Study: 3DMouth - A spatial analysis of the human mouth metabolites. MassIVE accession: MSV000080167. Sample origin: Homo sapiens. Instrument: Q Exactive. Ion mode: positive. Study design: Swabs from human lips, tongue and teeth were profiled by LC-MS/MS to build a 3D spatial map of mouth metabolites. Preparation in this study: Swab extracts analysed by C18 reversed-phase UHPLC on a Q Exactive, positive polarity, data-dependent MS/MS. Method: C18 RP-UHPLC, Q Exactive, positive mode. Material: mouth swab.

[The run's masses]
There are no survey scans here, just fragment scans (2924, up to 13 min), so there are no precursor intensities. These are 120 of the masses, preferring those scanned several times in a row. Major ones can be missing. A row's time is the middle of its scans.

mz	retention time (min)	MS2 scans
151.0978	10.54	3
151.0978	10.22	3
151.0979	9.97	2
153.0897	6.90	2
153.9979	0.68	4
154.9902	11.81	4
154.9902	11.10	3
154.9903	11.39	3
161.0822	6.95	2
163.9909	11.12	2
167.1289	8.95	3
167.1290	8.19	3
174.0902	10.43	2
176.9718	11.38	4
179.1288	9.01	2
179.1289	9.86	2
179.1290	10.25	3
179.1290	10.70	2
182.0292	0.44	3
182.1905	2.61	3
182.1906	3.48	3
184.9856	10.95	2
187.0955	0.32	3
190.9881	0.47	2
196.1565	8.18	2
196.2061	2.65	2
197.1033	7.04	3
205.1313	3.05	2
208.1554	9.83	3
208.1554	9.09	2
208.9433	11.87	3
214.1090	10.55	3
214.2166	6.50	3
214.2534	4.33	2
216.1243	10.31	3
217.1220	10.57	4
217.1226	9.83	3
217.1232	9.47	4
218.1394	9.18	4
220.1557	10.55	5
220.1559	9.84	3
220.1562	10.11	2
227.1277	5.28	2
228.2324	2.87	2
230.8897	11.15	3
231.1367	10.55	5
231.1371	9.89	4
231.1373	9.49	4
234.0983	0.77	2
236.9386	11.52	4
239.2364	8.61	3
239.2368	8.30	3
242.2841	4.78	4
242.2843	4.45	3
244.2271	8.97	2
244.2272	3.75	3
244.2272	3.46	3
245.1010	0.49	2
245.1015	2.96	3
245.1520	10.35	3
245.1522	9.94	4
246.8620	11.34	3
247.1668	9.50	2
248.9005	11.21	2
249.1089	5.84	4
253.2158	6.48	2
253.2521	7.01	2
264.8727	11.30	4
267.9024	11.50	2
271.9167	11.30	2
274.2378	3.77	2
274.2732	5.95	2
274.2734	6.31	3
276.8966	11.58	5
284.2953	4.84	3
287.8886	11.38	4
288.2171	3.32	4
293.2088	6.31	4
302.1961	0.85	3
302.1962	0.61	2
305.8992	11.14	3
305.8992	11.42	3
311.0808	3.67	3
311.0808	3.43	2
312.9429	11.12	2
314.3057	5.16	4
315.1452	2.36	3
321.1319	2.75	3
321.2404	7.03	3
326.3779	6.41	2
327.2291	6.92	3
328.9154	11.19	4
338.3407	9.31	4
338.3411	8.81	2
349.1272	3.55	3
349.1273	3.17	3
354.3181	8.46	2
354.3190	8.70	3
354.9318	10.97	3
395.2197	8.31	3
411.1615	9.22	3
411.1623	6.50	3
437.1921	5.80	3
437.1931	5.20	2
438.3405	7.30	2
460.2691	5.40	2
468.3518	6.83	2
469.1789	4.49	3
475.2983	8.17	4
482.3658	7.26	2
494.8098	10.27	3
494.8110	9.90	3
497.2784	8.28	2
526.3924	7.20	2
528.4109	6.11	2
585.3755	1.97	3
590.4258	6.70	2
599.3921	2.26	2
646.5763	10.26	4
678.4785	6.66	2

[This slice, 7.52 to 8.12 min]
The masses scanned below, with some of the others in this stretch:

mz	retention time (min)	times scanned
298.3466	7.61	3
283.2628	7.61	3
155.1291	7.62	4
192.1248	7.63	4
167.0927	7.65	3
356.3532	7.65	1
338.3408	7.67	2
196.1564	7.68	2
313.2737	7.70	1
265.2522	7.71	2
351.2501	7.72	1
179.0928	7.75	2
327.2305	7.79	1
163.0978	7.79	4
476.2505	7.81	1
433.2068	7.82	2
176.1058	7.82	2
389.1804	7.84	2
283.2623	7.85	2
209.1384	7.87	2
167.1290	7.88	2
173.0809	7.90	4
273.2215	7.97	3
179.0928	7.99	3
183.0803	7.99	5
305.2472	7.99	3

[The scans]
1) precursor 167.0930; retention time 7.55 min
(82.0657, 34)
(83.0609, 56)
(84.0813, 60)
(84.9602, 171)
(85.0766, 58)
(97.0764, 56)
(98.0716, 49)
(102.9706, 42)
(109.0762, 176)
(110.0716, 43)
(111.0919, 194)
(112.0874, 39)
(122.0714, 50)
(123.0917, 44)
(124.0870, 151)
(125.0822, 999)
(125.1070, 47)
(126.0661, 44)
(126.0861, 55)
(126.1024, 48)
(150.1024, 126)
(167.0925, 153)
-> Likely formula C7H10N4O ([M+H]+, ion C7H11N4O+). (p = 0.91). Likely class: Organonitrogen compounds.
Structure candidates for C7H10N4O [M+H]+, most likely first: CC(=O)Nc1nc(C)nc(C)n1 (in silico), p=6%; CC(=O)Nc1nnc(C)c(C)n1 (in silico), p=5%; N-[6-(methylamino)pyrimidin-4-yl]acetamide, CNc1cc(NC(C)=O)ncn1, p=4%; none of these, p=85%
Peaks: 83.0609 = C4H7N2+ loss of C3H4N2O; 84.0813 = C5H10N+ loss of C2HN3O; 85.0766 = C4H9N2+ loss of C3H2N2O; 97.0764 = C5H9N2+ loss of C2H2N2O; 98.0716 = C4H8N3+ loss of C3H3NO; 109.0762 = C6H9N2+ loss of CH2N2O; 110.0716 = C5H8N3+ loss of C2H3NO; 111.0919 = C6H11N2+ loss of CN2O; 122.0714 = C6H8N3+ loss of CH3NO; 124.0870 = C6H10N3+ loss of HNCO; 125.0822 = C5H9N4+ loss of C2H2O; 126.0661 = C5H8N3O+ loss of C2H3N; 167.0925 = precursor

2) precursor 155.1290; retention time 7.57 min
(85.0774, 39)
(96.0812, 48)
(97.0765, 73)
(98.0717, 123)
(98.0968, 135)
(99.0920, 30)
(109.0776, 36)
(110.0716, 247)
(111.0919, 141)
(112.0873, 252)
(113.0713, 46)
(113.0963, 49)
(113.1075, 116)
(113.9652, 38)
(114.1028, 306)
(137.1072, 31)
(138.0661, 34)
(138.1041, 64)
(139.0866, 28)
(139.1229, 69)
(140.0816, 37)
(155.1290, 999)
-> Ion formula C7H15N4+; adduct and structure open. (p = 0.99).
Peaks: 85.0774 = C4H9N2+ loss of C3H6N2; 96.0812 = C6H10N+ loss of CH5N3; 97.0765 = C5H9N2+ loss of C2H6N2; 98.0717 = C4H8N3+ loss of C3H7N; 98.0968 = C6H12N+ loss of CH3N3; 99.0920 = C5H11N2+ loss of C2H4N2; 109.0776 = C6H9N2+ loss of CH6N2; 110.0716 = C5H8N3+ loss of C2H7N; 111.0919 = C6H11N2+ loss of CH4N2; 112.0873 = C5H10N3+ loss of C2H5N; 113.1075 = C6H13N2+ loss of CH2N2; 114.1028 = C5H12N3+ loss of C2H3N; 138.1041 = C7H12N3+ loss of NH3; 155.1290 = precursor

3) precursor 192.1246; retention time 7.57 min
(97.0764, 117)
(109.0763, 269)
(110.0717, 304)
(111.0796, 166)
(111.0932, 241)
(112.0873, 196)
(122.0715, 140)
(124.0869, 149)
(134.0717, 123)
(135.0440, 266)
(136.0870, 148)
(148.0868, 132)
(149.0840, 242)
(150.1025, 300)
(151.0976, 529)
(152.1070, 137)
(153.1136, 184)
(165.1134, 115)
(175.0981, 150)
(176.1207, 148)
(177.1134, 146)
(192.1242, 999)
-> Ion formula C9H14N5+; adduct and structure open. (p = 0.96).
Peaks: 97.0764 = C5H9N2+ loss of C4H5N3; 109.0763 = C6H9N2+ loss of C3H5N3; 110.0717 = C5H8N3+ loss of C4H6N2; 111.0932 = C6H11N2+ loss of C3H3N3; 112.0873 = C5H10N3+ loss of C4H4N2; 122.0715 = C6H8N3+ loss of C3H6N2; 124.0869 = C6H10N3+ loss of C3H4N2; 134.0717 = C7H8N3+ loss of C2H6N2; 136.0870 = C7H10N3+ loss of C2H4N2; 148.0868 = C8H10N3+ loss of CH4N2; 149.0840 = C7H9N4+ loss of C2H5N; 150.1025 = C8H12N3+ loss of CH2N2; 151.0976 = C7H11N4+ loss of C2H3N; 152.1070 = C7H12N4+•; 153.1136 = C7H13N4+ loss of C2HN; 165.1134 = C8H13N4+ loss of HCN; 175.0981 = C9H11N4+ loss of NH3; 192.1242 = precursor

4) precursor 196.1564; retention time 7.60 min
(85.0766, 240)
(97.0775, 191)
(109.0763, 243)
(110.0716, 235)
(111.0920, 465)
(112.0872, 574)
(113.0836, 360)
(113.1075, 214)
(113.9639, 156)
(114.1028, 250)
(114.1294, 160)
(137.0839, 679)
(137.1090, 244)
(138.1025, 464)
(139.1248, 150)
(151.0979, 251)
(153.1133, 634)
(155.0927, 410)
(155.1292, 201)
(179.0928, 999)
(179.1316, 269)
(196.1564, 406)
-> Tentative composition C9H18N5+. (p = 0.88).
Peaks: 85.0766 = C4H9N2+; 97.0775 = C5H9N2+ loss of C4H9N3; 109.0763 = C6H9N2+ loss of C3H9N3; 110.0716 = C5H8N3+ loss of C4H10N2; 111.0920 = C6H11N2+ loss of C3H7N3; 112.0872 = C5H10N3+ loss of C4H8N2; 113.0836 = C4H9N4+ loss of C5H9N; 113.1075 = C6H13N2+ loss of C3H5N3; 114.1028 = C5H12N3+ loss of C4H6N2; 114.1294 = C7H16N+ loss of C2H2N4; 137.0839 = C6H9N4+ loss of C3H9N; 137.1090 = C8H13N2+ loss of CH5N3; 138.1025 = C7H12N3+ loss of C2H6N2; 139.1248 = C8H15N2+ loss of CH3N3; 151.0979 = C7H11N4+ loss of C2H7N; 153.1133 = C7H13N4+ loss of C2H5N; 155.1292 = C7H15N4+ loss of C2H3N; 196.1564 = precursor

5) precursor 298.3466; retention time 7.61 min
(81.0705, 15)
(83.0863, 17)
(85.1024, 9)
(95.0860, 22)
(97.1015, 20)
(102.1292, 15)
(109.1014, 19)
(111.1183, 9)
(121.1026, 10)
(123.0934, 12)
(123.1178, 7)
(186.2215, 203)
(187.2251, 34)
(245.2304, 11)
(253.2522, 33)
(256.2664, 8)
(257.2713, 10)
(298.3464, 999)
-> Ion formula C20H44N+; adduct and structure open. (p = 0.97). Likely class: Organonitrogen compounds.
Peaks: 83.0863 = C6H11+; 85.1024 = C6H13+; 97.1015 = C7H13+; 102.1292 = C6H16N+; 111.1183 = C8H15+; 186.2215 = C12H28N+; 298.3464 = precursor

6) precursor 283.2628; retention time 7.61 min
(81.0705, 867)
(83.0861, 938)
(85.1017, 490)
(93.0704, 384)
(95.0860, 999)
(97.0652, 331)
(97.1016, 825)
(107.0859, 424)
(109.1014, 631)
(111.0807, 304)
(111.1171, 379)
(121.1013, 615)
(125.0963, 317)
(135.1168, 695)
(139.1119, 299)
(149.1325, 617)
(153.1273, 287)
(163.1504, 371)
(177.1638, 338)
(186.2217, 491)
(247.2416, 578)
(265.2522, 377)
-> Ion formula C18H35O2+; adduct and structure open. (p = 1.00).
Peaks: 81.0705 = C6H9+; 83.0861 = C6H11+; 85.1017 = C6H13+; 93.0704 = C7H9+; 95.0860 = C7H11+; 97.0652 = C6H9O+; 97.1016 = C7H13+; 107.0859 = C8H11+; 109.1014 = C8H13+; 111.0807 = C7H11O+; 111.1171 = C8H15+; 121.1013 = C9H13+; 125.0963 = C8H13O+; 135.1168 = C10H15+; 139.1119 = C9H15O+; 149.1325 = C11H17+; 153.1273 = C10H17O+; 247.2416 = C18H31+ loss of 2 H2O; 265.2522 = C18H33O+ loss of H2O

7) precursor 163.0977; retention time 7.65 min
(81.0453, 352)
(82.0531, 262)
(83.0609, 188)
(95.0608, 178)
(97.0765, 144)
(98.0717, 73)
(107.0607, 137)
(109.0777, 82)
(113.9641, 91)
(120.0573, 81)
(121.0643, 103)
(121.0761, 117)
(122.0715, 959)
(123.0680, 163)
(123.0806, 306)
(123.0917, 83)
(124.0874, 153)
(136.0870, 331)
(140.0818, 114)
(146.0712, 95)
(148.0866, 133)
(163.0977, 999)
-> Ion formula C8H11N4+; adduct and structure open. (p = 1.00).
Peaks: 81.0453 = C4H5N2+ loss of C4H6N2; 83.0609 = C4H7N2+ loss of C4H4N2; 95.0608 = C5H7N2+ loss of C3H4N2; 97.0765 = C5H9N2+ loss of C3H2N2; 98.0717 = C4H8N3+ loss of C4H3N; 107.0607 = C6H7N2+ loss of C2H4N2; 109.0777 = C6H9N2+ loss of C2H2N2; 120.0573 = C6H6N3+ loss of C2H5N; 121.0643 = C6H7N3+•; 121.0761 = C7H9N2+ loss of CH2N2; 122.0715 = C6H8N3+ loss of C2H3N; 123.0680 = C5H7N4+ loss of C3H4; 123.0806 = C6H9N3+•; 123.0917 = C7H11N2+ loss of CN2; 124.0874 = C6H10N3+ loss of C2HN; 136.0870 = C7H10N3+ loss of HCN; 146.0712 = C8H8N3+ loss of NH3; 163.0977 = precursor

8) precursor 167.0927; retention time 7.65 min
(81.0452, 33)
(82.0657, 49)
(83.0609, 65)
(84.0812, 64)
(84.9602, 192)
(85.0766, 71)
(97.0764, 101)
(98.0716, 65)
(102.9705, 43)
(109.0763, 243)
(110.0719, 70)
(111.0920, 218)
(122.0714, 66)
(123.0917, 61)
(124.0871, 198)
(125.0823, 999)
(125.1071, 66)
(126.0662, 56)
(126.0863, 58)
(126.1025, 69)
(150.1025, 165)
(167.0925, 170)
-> Likely formula C7H10N4O ([M+H]+, ion C7H11N4O+). (p = 0.90). Likely class: Organonitrogen compounds.
Structure candidates for C7H10N4O [M+H]+, most likely first: CC(=O)Nc1nc(C)nc(C)n1 (in silico), p=6%; CC(=O)Nc1nnc(C)c(C)n1 (in silico), p=5%; N-[6-(methylamino)pyrimidin-4-yl]acetamide, CNc1cc(NC(C)=O)ncn1, p=4%; none of these, p=85%
Peaks: 82.0657 = C5H8N+ loss of C2H3N3O; 83.0609 = C4H7N2+ loss of C3H4N2O; 84.0812 = C5H10N+ loss of C2HN3O; 85.0766 = C4H9N2+ loss of C3H2N2O; 97.0764 = C5H9N2+ loss of C2H2N2O; 98.0716 = C4H8N3+ loss of C3H3NO; 109.0763 = C6H9N2+ loss of CH2N2O; 110.0719 = C5H8N3+ loss of C2H3NO; 111.0920 = C6H11N2+ loss of CN2O; 122.0714 = C6H8N3+ loss of CH3NO; 124.0871 = C6H10N3+ loss of HNCO; 125.0823 = C5H9N4+ loss of C2H2O; 126.0662 = C5H8N3O+ loss of C2H3N; 167.0925 = precursor

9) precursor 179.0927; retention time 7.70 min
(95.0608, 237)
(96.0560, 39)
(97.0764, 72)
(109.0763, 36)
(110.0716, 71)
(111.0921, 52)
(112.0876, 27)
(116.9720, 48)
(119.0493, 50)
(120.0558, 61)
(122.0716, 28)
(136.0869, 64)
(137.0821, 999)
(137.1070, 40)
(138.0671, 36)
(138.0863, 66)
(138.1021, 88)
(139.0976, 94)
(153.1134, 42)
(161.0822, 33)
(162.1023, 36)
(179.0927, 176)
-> Likely formula C8H10N4O ([M+H]+, ion C8H11N4O+). (p = 0.76).
Structure candidates for C8H10N4O [M+H]+, most likely first: CC(=O)Nc1c(C#N)c(C)nn1C (in silico), p=11%; none of these, p=89%
Peaks: 95.0608 = C5H7N2+ loss of C3H4N2O; 97.0764 = C5H9N2+ loss of C3H2N2O; 110.0716 = C5H8N3+ loss of C3H3NO; 111.0921 = C6H11N2+ loss of C2N2O; 120.0558 = C6H6N3+ loss of C2H5NO; 136.0869 = C7H10N3+ loss of HNCO; 137.0821 = C6H9N4+ loss of C2H2O; 179.0927 = precursor

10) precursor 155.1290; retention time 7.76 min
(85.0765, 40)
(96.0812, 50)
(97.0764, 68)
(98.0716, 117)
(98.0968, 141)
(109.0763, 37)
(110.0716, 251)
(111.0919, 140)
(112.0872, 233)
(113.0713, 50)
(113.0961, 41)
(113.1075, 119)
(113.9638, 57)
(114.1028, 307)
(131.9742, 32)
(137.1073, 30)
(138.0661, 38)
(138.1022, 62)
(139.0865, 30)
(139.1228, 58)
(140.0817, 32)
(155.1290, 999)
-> Ion formula C7H15N4+; adduct and structure open. (p = 0.99).
Peaks: 85.0765 = C4H9N2+ loss of C3H6N2; 96.0812 = C6H10N+ loss of CH5N3; 97.0764 = C5H9N2+ loss of C2H6N2; 98.0716 = C4H8N3+ loss of C3H7N; 98.0968 = C6H12N+ loss of CH3N3; 109.0763 = C6H9N2+ loss of CH6N2; 110.0716 = C5H8N3+ loss of C2H7N; 111.0919 = C6H11N2+ loss of CH4N2; 112.0872 = C5H10N3+ loss of C2H5N; 113.1075 = C6H13N2+ loss of CH2N2; 114.1028 = C5H12N3+ loss of C2H3N; 138.1022 = C7H12N3+ loss of NH3; 155.1290 = precursor

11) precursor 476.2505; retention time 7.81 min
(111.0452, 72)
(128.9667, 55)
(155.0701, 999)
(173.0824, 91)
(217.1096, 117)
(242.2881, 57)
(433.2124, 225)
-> Candidate ion formulas, none certain: C22H38NO10+, score 0.48. Small ions: 111.0452 C6H7O2+.

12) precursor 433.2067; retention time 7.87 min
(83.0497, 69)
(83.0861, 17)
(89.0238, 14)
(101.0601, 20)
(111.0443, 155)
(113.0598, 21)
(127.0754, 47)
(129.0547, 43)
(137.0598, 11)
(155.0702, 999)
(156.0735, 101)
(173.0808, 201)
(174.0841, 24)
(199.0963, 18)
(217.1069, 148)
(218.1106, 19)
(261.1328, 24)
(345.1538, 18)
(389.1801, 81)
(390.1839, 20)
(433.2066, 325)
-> [M+H]+ of C20H32O10; best candidate, uncertain: 1,4,7,14,17,20-hexaoxacyclohexacosane-8,13,21,26-tetrone, O=C1CCCCC(=O)OCCOCCOC(=O)CCCCC(=O)OCCOCCO1. (p = 0.67). Likely class: Carboxylic acids and derivatives.
Structure candidates for C20H32O10 [M+H]+, most likely first: 1,4,7,14,17,20-hexaoxacyclohexacosane-8,13,21,26-tetrone, O=C1CCCCC(=O)OCCOCCOC(=O)CCCCC(=O)OCCOCCO1, p=67%; none of these, p=33%
Peaks: 83.0497 = C5H7O+; 111.0443 = C6H7O2+; 127.0754 = C7H11O2+; 129.0547 = C6H9O3+; 155.0702 = C8H11O3+; 173.0808 = C8H13O4+; 217.1069 = C10H17O5+; 389.1801 = C18H29O9+ loss of C2H4O; 433.2066 = precursor

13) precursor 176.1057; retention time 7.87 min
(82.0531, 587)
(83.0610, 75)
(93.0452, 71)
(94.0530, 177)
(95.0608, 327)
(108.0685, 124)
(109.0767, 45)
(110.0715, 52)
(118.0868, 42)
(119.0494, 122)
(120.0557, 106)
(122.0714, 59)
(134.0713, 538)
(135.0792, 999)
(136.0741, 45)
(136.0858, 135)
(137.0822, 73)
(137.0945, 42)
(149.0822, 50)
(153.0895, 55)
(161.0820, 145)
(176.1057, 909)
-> Tentative composition C9H15NNaO+. Another ion of the same compound would help confirm this. (p = 0.53).
Peaks: 135.0792 = C7H12NaO+ loss of C2H3N; 137.0945 = C7H14NaO+ loss of C2HN; 176.1057 = precursor

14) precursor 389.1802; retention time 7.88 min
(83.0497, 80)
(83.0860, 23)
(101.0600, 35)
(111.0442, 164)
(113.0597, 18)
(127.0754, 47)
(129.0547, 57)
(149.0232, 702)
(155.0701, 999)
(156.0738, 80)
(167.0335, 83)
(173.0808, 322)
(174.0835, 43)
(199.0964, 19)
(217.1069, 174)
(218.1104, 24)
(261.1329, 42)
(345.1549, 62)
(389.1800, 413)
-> [M+H]+ of C18H28O9; best candidate, uncertain: 1,4,7,14,17-pentaoxacyclotricosane-8,13,18,23-tetrone, O=C1CCCCC(=O)OCCOC(=O)CCCCC(=O)OCCOCCO1. (p = 0.65).
Structure candidates for C18H28O9 [M+H]+, most likely first: 1,4,7,14,17-pentaoxacyclotricosane-8,13,18,23-tetrone, O=C1CCCCC(=O)OCCOC(=O)CCCCC(=O)OCCOCCO1, p=65%; none of these, p=35%
Peaks: 83.0497 = C5H7O+; 111.0442 = C6H7O2+; 127.0754 = C7H11O2+; 129.0547 = C6H9O3+; 149.0232 = C8H5O3+; 155.0701 = C8H11O3+; 167.0335 = C8H7O4+; 173.0808 = C8H13O4+; 217.1069 = C10H17O5+; 261.1329 = C12H21O6+; 345.1549 = C16H25O8+ loss of C2H4O; 389.1800 = precursor

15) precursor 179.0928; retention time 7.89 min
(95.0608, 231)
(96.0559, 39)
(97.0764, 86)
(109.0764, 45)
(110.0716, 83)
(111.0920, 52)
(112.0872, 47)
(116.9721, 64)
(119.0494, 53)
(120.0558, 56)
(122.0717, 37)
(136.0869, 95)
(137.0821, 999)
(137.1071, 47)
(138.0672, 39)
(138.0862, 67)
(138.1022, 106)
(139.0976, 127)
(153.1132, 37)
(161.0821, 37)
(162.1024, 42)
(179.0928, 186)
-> Likely formula C8H10N4O ([M+H]+, ion C8H11N4O+). (p = 0.83).
Peaks: 95.0608 = C5H7N2+ loss of C3H4N2O; 97.0764 = C5H9N2+ loss of C3H2N2O; 109.0764 = C6H9N2+ loss of C2H2N2O; 110.0716 = C5H8N3+ loss of C3H3NO; 111.0920 = C6H11N2+ loss of C2N2O; 112.0872 = C5H10N3+ loss of C3HNO; 120.0558 = C6H6N3+ loss of C2H5NO; 136.0869 = C7H10N3+ loss of HNCO; 137.0821 = C6H9N4+ loss of C2H2O; 179.0928 = precursor

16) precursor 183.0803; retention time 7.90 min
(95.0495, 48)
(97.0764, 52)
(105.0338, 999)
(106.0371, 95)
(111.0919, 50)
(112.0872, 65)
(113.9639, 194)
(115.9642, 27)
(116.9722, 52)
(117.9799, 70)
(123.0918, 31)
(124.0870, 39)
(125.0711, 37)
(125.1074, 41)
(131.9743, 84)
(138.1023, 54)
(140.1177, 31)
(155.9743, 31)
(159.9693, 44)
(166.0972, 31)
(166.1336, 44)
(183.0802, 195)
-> [M+H]+ of C13H10O; a weak lead is Benzophenone, O=C(c1ccccc1)c1ccccc1 or something close to it. (p = 0.55).
Structure candidates for C13H10O [M+H]+, most likely first: Benzophenone, O=C(c1ccccc1)c1ccccc1, p=50%; 1-phenylhepta-3,5-diyn-1-one, CC#CC#CCC(=O)c1ccccc1, p=4%; none of these, p=46%
Peaks: 95.0495 = C6H7O+ loss of C7H4; 105.0338 = C7H5O+ loss of C6H6; 183.0802 = precursor

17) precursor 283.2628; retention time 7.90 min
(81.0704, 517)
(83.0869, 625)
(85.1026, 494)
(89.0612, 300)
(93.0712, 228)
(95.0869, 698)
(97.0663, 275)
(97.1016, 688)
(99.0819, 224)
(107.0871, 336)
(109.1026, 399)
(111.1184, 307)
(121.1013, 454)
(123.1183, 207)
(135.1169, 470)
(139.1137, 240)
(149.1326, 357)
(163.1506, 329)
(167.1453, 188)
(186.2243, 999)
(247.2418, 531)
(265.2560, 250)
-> Ion formula C18H35O2+; adduct and structure open. A better scan would help confirm this. (p = 0.95).
Peaks: 81.0704 = C6H9+; 83.0869 = C6H11+; 85.1026 = C6H13+; 93.0712 = C7H9+; 95.0869 = C7H11+; 97.0663 = C6H9O+; 97.1016 = C7H13+; 99.0819 = C6H11O+; 107.0871 = C8H11+; 109.1026 = C8H13+; 111.1184 = C8H15+; 121.1013 = C9H13+; 123.1183 = C9H15+; 135.1169 = C10H15+; 139.1137 = C9H15O+; 149.1326 = C11H17+; 247.2418 = C18H31+ loss of 2 H2O; 265.2560 = C18H33O+ loss of H2O

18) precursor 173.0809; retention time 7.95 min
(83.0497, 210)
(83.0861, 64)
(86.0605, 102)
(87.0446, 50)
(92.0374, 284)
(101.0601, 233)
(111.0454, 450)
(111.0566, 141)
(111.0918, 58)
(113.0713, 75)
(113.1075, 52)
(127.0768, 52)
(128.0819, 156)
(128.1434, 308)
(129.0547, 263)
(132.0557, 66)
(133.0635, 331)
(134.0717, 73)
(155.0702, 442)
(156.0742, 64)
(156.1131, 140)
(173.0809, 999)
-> Ion formula C8H13O4+; adduct and structure open. Possibly formed in the source.

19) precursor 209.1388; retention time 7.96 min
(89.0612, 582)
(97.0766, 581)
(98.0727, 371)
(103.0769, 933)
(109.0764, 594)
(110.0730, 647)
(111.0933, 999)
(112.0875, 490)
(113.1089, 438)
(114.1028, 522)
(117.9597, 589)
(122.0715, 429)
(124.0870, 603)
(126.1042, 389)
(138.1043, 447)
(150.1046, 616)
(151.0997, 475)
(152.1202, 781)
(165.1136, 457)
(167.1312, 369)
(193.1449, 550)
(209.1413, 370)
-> Small ions: 113.1089 C6H13N2+, 111.0933 C6H11N2+, 109.0764 C6H9N2+, 103.0769 C5H11O2+, 97.0766 C5H9N2+, 89.0612 C4H9O2+.

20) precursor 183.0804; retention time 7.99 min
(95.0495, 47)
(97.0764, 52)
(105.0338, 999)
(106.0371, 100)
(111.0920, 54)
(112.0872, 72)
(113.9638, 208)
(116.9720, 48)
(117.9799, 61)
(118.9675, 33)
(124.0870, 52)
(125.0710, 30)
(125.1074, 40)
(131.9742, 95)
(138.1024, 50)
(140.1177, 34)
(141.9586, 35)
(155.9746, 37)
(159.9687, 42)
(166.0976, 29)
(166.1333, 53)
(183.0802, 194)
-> [M+H]+ of C13H10O; a weak lead is Benzophenone, O=C(c1ccccc1)c1ccccc1 or something close to it. (p = 0.55).
Structure candidates for C13H10O [M+H]+, most likely first: Benzophenone, O=C(c1ccccc1)c1ccccc1, p=50%; 1-phenylhepta-3,5-diyn-1-one, CC#CC#CCC(=O)c1ccccc1, p=4%; none of these, p=46%
Peaks: 95.0495 = C6H7O+ loss of C7H4; 105.0338 = C7H5O+ loss of C6H6; 183.0802 = precursor

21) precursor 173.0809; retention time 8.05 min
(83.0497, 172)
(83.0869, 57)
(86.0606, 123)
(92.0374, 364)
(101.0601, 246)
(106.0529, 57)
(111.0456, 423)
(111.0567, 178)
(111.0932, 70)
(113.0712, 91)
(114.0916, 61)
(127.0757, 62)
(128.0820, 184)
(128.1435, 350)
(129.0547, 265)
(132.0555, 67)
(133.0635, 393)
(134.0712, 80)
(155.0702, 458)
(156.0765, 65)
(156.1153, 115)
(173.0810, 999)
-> Ion formula C8H13O4+; adduct and structure open. Possibly formed in the source.

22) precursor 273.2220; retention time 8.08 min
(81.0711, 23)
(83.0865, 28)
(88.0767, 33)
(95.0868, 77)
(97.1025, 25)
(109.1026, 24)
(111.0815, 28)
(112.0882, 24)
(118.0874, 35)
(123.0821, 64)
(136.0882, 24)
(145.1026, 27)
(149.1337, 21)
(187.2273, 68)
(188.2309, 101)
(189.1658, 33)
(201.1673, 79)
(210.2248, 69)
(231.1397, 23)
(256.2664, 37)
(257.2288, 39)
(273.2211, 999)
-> Tentative composition C19H29O+.

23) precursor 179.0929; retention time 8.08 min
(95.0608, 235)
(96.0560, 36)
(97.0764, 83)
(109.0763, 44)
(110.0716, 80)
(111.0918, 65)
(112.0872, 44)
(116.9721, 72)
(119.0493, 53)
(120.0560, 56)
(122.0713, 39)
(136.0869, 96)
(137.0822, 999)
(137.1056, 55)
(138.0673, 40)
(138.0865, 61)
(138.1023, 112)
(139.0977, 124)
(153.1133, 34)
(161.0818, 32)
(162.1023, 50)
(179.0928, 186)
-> Likely formula C8H10N4O ([M+H]+, ion C8H11N4O+). (p = 0.83).
Peaks: 95.0608 = C5H7N2+ loss of C3H4N2O; 97.0764 = C5H9N2+ loss of C3H2N2O; 109.0763 = C6H9N2+ loss of C2H2N2O; 110.0716 = C5H8N3+ loss of C3H3NO; 111.0918 = C6H11N2+ loss of C2N2O; 112.0872 = C5H10N3+ loss of C3HNO; 120.0560 = C6H6N3+ loss of C2H5NO; 136.0869 = C7H10N3+ loss of HNCO; 137.0822 = C6H9N4+ loss of C2H2O; 179.0928 = precursor

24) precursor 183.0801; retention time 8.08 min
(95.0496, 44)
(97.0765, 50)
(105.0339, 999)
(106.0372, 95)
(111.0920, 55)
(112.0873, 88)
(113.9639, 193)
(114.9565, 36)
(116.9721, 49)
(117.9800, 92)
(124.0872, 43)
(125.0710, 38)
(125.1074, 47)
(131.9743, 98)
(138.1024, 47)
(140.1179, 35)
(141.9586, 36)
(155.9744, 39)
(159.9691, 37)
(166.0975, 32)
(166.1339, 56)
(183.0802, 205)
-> [M+H]+ of C13H10O; a weak lead is Benzophenone, O=C(c1ccccc1)c1ccccc1 or something close to it. (p = 0.55).
Structure candidates for C13H10O [M+H]+, most likely first: Benzophenone, O=C(c1ccccc1)c1ccccc1, p=50%; 1-phenylhepta-3,5-diyn-1-one, CC#CC#CCC(=O)c1ccccc1, p=4%; none of these, p=46%
Peaks: 95.0496 = C6H7O+ loss of C7H4; 105.0339 = C7H5O+ loss of C6H6; 183.0802 = precursor

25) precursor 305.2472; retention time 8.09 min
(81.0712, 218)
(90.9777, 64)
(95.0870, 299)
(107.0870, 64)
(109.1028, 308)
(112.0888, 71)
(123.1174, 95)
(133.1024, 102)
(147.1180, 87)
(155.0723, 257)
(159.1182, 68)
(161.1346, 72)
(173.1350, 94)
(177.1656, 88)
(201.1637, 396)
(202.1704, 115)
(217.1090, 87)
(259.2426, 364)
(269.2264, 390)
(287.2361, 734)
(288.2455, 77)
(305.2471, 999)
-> Ion formula C20H33O2+; adduct and structure open. (p = 1.00).
Structure candidates for C20H32O2 [M+H]+, most likely first: Drostanolone, CC1CC2(C)C(CCC3C4CCC(O)C4(C)CCC32)CC1=O, p=16%; CC1(C=O)CCCC2(C)C1CCC13CC(CO)C(CCC12)C3, p=6%; CC1(C)CCCC2(C=O)C1CCC13CC(CCC12)C(C)(O)C3, p=5%; C=CC1(C)CCC2C(O)(CCC3C(C)(C=O)CCCC32C)C1, p=4%; Yucalexin P21, C=CC1(C)C=C2CCC3C(C)(C)C(O)CCC3(C)C2CC1O, p=3%; none of these, p=66%
Peaks: 81.0712 = C6H9+; 95.0870 = C7H11+; 107.0870 = C8H11+; 109.1028 = C8H13+; 123.1174 = C9H15+; 133.1024 = C10H13+; 147.1180 = C11H15+; 159.1182 = C12H15+; 161.1346 = C12H17+; 177.1656 = C13H21+; 201.1637 = C15H21+; 259.2426 = C19H31+ loss of CH2O2; 269.2264 = C20H29+ loss of 2 H2O; 288.2455 = C20H32O+•; 305.2471 = precursor

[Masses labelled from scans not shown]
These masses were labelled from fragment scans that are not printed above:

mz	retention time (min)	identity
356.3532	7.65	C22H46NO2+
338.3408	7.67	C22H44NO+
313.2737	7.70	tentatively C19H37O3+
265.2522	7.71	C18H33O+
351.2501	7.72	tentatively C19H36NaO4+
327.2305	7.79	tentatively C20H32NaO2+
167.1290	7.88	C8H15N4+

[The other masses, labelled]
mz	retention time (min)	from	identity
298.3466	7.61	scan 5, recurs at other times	C20H44N+ (perhaps background, or a peak's tail)
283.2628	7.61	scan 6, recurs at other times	C18H35O2+ (perhaps background, or a peak's tail)
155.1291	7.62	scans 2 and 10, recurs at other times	C7H15N4+ (perhaps background, or a peak's tail)
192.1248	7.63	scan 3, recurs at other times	C9H14N5+ (perhaps background, or a peak's tail)
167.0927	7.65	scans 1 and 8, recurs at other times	probably C7H10N4O [M+H]+ (perhaps background, or a peak's tail)
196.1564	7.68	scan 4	tentatively C9H18N5+
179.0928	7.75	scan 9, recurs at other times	probably C8H10N4O [M+H]+ (perhaps background, or a peak's tail)
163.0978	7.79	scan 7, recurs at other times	C8H11N4+ (perhaps background, or a peak's tail)
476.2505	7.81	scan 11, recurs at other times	unlabelled (perhaps background, or a peak's tail)
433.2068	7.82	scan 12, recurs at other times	tentatively 1,4,7,14,17,20-hexaoxacyclohexacosane-8,13,21,26-tetrone, C20H32O10 [M+H]+, usually a lab contaminant (perhaps background, or a peak's tail)
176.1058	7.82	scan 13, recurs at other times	tentatively C9H15NNaO+ (perhaps background, or a peak's tail)
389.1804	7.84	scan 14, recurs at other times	tentatively 1,4,7,14,17-pentaoxacyclotricosane-8,13,18,23-tetrone, C18H28O9 [M+H]+, usually a lab contaminant (perhaps background, or a peak's tail)
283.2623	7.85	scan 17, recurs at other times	probably C18H35O2+ (perhaps background, or a peak's tail)
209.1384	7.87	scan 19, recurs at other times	unlabelled (perhaps background, or a peak's tail)
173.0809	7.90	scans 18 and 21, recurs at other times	probably C8H13O4+ (perhaps background, or a peak's tail)
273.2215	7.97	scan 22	tentatively C19H29O+
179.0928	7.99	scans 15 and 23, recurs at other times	probably C8H10N4O [M+H]+ (perhaps background, or a peak's tail)
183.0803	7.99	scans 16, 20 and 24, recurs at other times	tentatively Benzophenone or an isomer, C13H10O [M+H]+, usually a lab contaminant (perhaps background, or a peak's tail)
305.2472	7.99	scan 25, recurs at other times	C20H33O2+ (perhaps background, or a peak's tail)